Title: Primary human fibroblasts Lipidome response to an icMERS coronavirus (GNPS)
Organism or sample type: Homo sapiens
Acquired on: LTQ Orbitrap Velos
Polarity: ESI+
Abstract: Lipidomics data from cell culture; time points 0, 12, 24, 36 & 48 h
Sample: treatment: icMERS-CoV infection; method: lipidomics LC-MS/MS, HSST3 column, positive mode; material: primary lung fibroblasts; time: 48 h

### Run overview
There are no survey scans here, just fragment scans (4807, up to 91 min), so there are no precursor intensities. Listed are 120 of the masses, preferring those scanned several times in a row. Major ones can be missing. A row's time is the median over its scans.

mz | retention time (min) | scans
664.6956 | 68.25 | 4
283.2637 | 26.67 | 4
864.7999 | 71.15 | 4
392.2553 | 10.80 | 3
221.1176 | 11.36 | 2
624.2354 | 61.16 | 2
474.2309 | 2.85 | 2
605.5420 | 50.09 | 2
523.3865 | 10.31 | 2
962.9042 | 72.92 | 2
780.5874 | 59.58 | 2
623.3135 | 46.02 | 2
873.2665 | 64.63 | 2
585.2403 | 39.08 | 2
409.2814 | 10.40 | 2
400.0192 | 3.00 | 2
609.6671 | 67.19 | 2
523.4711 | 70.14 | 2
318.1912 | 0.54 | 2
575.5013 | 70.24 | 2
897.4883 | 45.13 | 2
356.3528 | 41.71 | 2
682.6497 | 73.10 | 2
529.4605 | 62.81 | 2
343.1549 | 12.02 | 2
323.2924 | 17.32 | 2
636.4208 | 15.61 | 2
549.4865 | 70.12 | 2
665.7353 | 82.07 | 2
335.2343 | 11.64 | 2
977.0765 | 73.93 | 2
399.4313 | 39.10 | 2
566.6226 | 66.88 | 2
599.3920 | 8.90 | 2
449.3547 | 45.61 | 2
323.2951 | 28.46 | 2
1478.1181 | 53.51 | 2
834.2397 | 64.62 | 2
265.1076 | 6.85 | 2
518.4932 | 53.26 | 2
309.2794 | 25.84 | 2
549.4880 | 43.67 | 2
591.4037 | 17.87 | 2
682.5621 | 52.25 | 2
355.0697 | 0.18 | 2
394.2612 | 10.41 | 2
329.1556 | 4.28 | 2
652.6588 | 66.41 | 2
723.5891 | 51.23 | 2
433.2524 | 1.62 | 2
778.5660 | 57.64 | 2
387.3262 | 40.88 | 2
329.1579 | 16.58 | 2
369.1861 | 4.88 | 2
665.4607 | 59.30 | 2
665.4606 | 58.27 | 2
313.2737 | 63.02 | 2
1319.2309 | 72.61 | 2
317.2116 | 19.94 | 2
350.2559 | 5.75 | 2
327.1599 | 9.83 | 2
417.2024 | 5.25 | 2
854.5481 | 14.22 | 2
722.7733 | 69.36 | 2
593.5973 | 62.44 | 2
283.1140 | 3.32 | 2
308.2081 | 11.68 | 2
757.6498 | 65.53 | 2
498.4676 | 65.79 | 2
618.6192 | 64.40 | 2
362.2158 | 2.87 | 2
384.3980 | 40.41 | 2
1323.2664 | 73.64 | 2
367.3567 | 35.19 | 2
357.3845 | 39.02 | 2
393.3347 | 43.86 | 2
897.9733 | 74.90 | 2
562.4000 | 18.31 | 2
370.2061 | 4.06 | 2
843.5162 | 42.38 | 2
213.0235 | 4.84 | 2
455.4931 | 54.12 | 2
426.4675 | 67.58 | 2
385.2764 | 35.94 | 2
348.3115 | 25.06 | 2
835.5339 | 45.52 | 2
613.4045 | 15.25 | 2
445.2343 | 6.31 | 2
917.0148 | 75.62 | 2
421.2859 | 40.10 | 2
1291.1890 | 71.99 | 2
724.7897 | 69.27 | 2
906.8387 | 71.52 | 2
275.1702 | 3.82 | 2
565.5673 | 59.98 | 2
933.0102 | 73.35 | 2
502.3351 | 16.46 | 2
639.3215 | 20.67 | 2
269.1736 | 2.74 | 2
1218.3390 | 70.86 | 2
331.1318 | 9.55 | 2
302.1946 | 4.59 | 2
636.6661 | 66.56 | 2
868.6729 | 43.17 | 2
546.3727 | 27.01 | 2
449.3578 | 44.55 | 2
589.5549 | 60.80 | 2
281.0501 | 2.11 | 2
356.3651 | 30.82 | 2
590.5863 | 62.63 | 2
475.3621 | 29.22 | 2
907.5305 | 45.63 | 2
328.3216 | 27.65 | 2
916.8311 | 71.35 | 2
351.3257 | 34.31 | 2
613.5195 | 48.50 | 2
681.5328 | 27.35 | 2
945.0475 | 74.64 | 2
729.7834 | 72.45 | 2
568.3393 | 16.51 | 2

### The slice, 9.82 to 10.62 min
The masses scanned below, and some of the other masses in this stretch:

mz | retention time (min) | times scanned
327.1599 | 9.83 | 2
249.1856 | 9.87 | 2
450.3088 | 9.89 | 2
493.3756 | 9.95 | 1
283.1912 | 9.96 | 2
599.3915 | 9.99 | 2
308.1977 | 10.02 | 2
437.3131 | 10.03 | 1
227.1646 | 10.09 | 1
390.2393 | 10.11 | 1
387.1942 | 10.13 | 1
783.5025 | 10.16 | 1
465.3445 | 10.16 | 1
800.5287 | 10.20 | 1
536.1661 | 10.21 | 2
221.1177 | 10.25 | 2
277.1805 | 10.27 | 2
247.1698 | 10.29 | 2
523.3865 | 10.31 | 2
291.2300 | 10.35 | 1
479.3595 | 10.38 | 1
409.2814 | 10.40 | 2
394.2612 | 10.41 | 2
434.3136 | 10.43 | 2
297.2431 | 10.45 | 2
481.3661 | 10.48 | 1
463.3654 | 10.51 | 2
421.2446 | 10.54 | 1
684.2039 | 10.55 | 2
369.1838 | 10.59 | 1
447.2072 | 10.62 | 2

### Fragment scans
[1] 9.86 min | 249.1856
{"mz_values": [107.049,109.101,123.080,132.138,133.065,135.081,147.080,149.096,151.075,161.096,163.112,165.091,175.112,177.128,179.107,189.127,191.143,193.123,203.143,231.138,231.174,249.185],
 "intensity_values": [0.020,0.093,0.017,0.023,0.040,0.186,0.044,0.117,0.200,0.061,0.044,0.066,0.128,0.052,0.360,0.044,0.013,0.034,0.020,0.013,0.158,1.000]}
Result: Ion C16H25O2+, likely [M+H]+ of C16H24O2; structure open. Estimated probability 0.96.
Peak assignments: 249.185 C16H25O2+ precursor; 231.174 C16H23O+ (loss of H2O); 203.143 C14H19O+ (loss of C2H6O); 193.123 C12H17O2+ (loss of C4H8); 189.127 C13H17O+ (loss of C3H8O); 179.107 C11H15O2+ (loss of C5H10); 177.128 C12H17O+ (loss of C4H8O); 175.112 C12H15O+ (loss of C4H10O); 165.091 C10H13O2+ (loss of C6H12); 163.112 C11H15O+ (loss of C5H10O); 161.096 C11H13O+ (loss of C5H12O); 151.075 C9H11O2+ (loss of C7H14); 149.096 C10H13O+; 147.080 C10H11O+; 135.081 C9H11O+; 133.065 C9H9O+; 123.080 C8H11O+; 109.101 C8H13+; 107.049 C7H7O+

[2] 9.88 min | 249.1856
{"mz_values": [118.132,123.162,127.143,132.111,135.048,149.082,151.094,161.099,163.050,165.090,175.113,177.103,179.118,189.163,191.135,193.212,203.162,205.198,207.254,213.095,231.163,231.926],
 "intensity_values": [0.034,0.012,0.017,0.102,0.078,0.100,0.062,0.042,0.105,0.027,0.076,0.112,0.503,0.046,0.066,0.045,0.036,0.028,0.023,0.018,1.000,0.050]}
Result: Ion formula C16H25O2+; adduct and structure open. A better scan would help confirm this. Some main peaks are unassigned, so the spectrum may be mixed.

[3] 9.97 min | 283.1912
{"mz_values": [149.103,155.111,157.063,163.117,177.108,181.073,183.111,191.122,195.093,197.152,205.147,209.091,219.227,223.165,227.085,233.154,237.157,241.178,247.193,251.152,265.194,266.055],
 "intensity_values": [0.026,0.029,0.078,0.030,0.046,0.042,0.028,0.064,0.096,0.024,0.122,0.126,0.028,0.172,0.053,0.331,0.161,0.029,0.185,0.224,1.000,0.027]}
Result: Best ion formula, uncertain: C16H27O4+. A better scan would help confirm this. Some main peaks are unassigned, so the spectrum may be mixed.

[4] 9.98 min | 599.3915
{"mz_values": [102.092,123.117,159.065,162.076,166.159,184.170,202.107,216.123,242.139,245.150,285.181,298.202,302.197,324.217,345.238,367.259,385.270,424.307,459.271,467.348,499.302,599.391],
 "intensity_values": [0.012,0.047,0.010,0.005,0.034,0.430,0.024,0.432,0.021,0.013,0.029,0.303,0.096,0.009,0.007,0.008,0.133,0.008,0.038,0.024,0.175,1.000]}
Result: Fragments with one fitting formula: 166.159 C11H20N+, 123.117 C9H15+.

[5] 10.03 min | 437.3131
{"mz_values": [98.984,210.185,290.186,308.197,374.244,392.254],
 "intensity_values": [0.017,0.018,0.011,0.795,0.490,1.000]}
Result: Best ion formula, uncertain: C23H41N4O4+. Estimated probability 0.54.
Peak assignments: 392.254 C21H34N3O4+ (loss of C2H7N); 374.244 C21H32N3O3+; 308.197 C16H26N3O3+

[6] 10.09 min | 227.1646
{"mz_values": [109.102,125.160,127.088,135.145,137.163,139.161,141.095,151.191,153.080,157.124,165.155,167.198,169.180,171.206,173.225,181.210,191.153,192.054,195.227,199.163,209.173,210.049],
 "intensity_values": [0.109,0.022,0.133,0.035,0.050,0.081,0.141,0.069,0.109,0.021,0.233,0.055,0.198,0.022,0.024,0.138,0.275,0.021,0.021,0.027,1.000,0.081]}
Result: Fragments with one fitting formula: 109.102 C8H13+.

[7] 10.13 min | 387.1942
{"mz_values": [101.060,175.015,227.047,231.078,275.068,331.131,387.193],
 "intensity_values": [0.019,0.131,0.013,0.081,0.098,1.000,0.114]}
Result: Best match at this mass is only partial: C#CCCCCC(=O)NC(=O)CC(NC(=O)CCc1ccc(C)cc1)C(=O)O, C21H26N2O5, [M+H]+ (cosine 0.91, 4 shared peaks). Formula candidates: C19H32O6P+ 0.21. Neutral losses: C4H8 to 331.131.

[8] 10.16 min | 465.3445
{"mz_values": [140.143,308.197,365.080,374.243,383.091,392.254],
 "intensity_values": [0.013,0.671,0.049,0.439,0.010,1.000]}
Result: Formula candidates: C25H45N4O4+ 0.09.

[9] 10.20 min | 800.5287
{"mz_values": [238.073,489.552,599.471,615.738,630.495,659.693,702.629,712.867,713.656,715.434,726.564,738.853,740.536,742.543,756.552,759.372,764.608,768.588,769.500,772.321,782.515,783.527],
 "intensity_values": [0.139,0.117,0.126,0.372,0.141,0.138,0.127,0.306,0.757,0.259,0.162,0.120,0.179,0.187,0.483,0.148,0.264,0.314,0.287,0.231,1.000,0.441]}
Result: Best ion formula, uncertain: C42H70N7O8+. This ion alone may not settle the call. Some main peaks are unassigned, so the spectrum may be mixed.

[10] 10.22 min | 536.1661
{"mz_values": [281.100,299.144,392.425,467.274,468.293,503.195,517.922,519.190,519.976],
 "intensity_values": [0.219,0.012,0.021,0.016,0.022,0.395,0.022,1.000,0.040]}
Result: Reads as siloxane background ion. A better scan would help confirm this. Estimated probability 0.93.

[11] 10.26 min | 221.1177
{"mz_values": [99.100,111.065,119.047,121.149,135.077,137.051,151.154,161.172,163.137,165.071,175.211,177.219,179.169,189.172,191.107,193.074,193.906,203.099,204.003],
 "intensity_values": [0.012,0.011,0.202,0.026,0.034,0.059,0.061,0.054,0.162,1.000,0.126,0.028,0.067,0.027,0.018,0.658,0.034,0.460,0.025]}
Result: Ion formula C13H17O3+; adduct and structure open. A better scan would help confirm this. Some main peaks are unassigned, so the spectrum may be mixed.

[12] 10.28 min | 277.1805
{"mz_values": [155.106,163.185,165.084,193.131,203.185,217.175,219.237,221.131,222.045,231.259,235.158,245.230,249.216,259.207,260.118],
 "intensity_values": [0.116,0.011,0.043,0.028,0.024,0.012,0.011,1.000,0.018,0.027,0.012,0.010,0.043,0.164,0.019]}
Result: Ion formula C17H25O3+; adduct and structure open. A better scan would help confirm this.

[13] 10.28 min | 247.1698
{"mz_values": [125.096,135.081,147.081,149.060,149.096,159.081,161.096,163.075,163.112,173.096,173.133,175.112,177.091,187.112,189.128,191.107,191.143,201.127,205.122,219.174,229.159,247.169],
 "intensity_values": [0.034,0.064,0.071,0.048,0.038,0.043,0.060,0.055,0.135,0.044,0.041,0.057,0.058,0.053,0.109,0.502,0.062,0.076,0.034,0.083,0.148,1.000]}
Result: Ion C16H23O2+, likely [M+H]+ of C16H22O2; structure open. Estimated probability 0.75.
Peak assignments: 247.169 C16H23O2+ precursor; 229.159 C16H21O+ (loss of H2O); 219.174 C15H23O+ (loss of CO); 205.122 C13H17O2+ (loss of C3H6); 201.127 C14H17O+ (loss of C2H6O); 191.143 C13H19O+ (loss of C3H4O); 191.107 C12H15O2+ (loss of C4H8); 189.128 C13H17O+ (loss of C3H6O); 187.112 C13H15O+ (loss of C3H8O); 177.091 C11H13O2+ (loss of C5H10); 175.112 C12H15O+ (loss of C4H8O); 173.133 C13H17+ (loss of C3H6O2); 173.096 C12H13O+ (loss of C4H10O); 163.112 C11H15O+ (loss of C5H8O); 163.075 C10H11O2+ (loss of C6H12); 161.096 C11H13O+ (loss of C5H10O); 159.081 C11H11O+ (loss of C5H12O); 149.096 C10H13O+ (loss of C6H10O); 149.060 C9H9O2+ (loss of C7H14); 147.081 C10H11O+; 135.081 C9H11O+; 125.096 C8H13O+

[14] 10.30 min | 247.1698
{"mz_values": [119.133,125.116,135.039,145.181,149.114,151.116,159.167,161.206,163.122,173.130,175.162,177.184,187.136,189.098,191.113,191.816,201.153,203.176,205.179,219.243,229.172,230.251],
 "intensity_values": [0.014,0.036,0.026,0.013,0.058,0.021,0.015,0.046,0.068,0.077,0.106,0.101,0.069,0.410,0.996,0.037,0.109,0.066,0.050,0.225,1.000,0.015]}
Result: Ion formula C16H23O2+; adduct and structure open. A better scan would help confirm this. Some main peaks are unassigned, so the spectrum may be mixed.

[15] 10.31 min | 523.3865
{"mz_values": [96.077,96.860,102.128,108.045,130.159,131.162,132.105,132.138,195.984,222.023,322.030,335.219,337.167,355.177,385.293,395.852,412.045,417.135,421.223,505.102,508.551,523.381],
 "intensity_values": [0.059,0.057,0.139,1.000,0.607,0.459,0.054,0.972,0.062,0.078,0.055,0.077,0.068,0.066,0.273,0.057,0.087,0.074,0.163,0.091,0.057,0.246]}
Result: Formula candidates: C26H56N2O6P+ 0.08. Fragments with one fitting formula: 132.138 C7H18NO+, 130.159 C8H20N+, 102.128 C6H16N+.

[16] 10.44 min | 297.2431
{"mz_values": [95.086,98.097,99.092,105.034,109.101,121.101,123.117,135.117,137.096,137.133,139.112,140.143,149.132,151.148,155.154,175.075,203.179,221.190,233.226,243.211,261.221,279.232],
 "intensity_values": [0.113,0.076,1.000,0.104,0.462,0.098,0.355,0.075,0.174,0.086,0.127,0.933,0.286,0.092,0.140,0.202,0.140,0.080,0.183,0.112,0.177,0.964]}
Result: Ion formula C18H33O3+; adduct and structure open. Estimated probability 0.99.
Peak assignments: 279.232 C18H31O2+ (loss of H2O); 261.221 C18H29O+ (loss of 2 H2O); 243.211 C18H27+ (loss of 3 H2O); 233.226 C17H29+ (loss of CH2O2 + H2O); 221.190 C15H25O+ (loss of C3H8O2); 203.179 C15H23+; 151.148 C11H19+; 149.132 C11H17+; 139.112 C9H15O+; 137.133 C10H17+; 137.096 C9H13O+; 135.117 C10H15+; 123.117 C9H15+; 121.101 C9H13+; 109.101 C8H13+; 105.034 C7H5O+; 95.086 C7H11+

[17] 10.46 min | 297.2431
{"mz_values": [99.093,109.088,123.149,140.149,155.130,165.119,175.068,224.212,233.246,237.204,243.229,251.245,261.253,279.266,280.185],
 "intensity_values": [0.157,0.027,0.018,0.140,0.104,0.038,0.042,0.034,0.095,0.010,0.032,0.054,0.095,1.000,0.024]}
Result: Ion formula C18H33O3+; adduct and structure open. A better scan would help confirm this. Some main peaks are unassigned, so the spectrum may be mixed.

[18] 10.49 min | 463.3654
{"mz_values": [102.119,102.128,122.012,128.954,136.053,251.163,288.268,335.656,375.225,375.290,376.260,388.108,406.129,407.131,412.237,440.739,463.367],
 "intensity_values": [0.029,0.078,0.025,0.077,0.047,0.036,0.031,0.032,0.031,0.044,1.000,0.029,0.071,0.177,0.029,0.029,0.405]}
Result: Formula candidates: C26H47N4O3+ 0.10. Fragments with one fitting formula: 102.128 C6H16N+.

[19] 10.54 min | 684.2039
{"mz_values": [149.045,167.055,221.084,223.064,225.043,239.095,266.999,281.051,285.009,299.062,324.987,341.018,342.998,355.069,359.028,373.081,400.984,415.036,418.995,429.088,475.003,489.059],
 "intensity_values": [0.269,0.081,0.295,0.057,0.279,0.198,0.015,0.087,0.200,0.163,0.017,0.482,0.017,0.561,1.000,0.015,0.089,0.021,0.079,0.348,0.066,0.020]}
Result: Reads as siloxane background ion. Estimated probability 0.95.

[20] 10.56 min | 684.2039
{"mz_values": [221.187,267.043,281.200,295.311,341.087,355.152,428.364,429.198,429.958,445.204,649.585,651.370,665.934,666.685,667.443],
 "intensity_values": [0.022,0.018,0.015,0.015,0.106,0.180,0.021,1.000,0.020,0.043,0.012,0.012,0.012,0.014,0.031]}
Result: Reads as siloxane background ion. A better scan would help confirm this. Estimated probability 0.93.

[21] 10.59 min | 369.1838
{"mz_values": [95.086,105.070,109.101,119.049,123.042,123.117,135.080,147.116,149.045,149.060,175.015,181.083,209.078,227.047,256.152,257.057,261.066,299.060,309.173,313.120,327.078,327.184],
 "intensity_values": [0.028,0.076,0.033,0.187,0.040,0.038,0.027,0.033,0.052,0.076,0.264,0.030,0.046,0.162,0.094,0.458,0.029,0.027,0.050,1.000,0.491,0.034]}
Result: Best ion formula, uncertain: C21H25N2O4+. A better scan would help confirm this. Estimated probability 0.66.
Peak assignments: 313.120 C17H17N2O4+ (loss of C4H8); 257.057 C13H9N2O4+; 227.047 C12H7N2O3+; 149.060 C9H9O2+; 119.049 C8H7O+; 105.070 C8H9+

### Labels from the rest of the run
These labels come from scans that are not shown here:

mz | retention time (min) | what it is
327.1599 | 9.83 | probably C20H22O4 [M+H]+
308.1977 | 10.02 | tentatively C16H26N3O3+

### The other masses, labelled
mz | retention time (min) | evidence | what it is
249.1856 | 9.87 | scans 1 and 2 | probably C16H24O2 [M+H]+
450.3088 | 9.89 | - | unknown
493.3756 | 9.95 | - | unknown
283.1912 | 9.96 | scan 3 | tentatively C16H27O4+ (the spectrum may be mixed)
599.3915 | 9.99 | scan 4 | unknown
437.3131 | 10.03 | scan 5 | tentatively C23H41N4O4+
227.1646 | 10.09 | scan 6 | unknown
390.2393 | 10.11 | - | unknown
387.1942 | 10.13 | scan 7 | unknown
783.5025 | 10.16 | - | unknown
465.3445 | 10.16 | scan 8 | unknown
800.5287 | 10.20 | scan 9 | tentatively C42H70N7O8+ (the spectrum may be mixed)
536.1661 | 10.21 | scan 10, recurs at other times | probably a siloxane background ion (perhaps background, or a peak's tail)
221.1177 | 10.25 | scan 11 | probably C13H17O3+ (the spectrum may be mixed)
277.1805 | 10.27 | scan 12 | probably C17H25O3+
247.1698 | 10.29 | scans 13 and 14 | probably C16H22O2 [M+H]+
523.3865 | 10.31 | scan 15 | unknown
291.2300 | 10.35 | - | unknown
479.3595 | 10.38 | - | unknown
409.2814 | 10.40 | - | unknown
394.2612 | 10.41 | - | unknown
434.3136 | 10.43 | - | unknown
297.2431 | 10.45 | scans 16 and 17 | C18H33O3+
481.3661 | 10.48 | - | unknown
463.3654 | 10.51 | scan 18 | unknown
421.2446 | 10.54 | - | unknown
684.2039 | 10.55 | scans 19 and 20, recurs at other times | probably a siloxane background ion (perhaps background, or a peak's tail)
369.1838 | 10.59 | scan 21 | tentatively C21H25N2O4+
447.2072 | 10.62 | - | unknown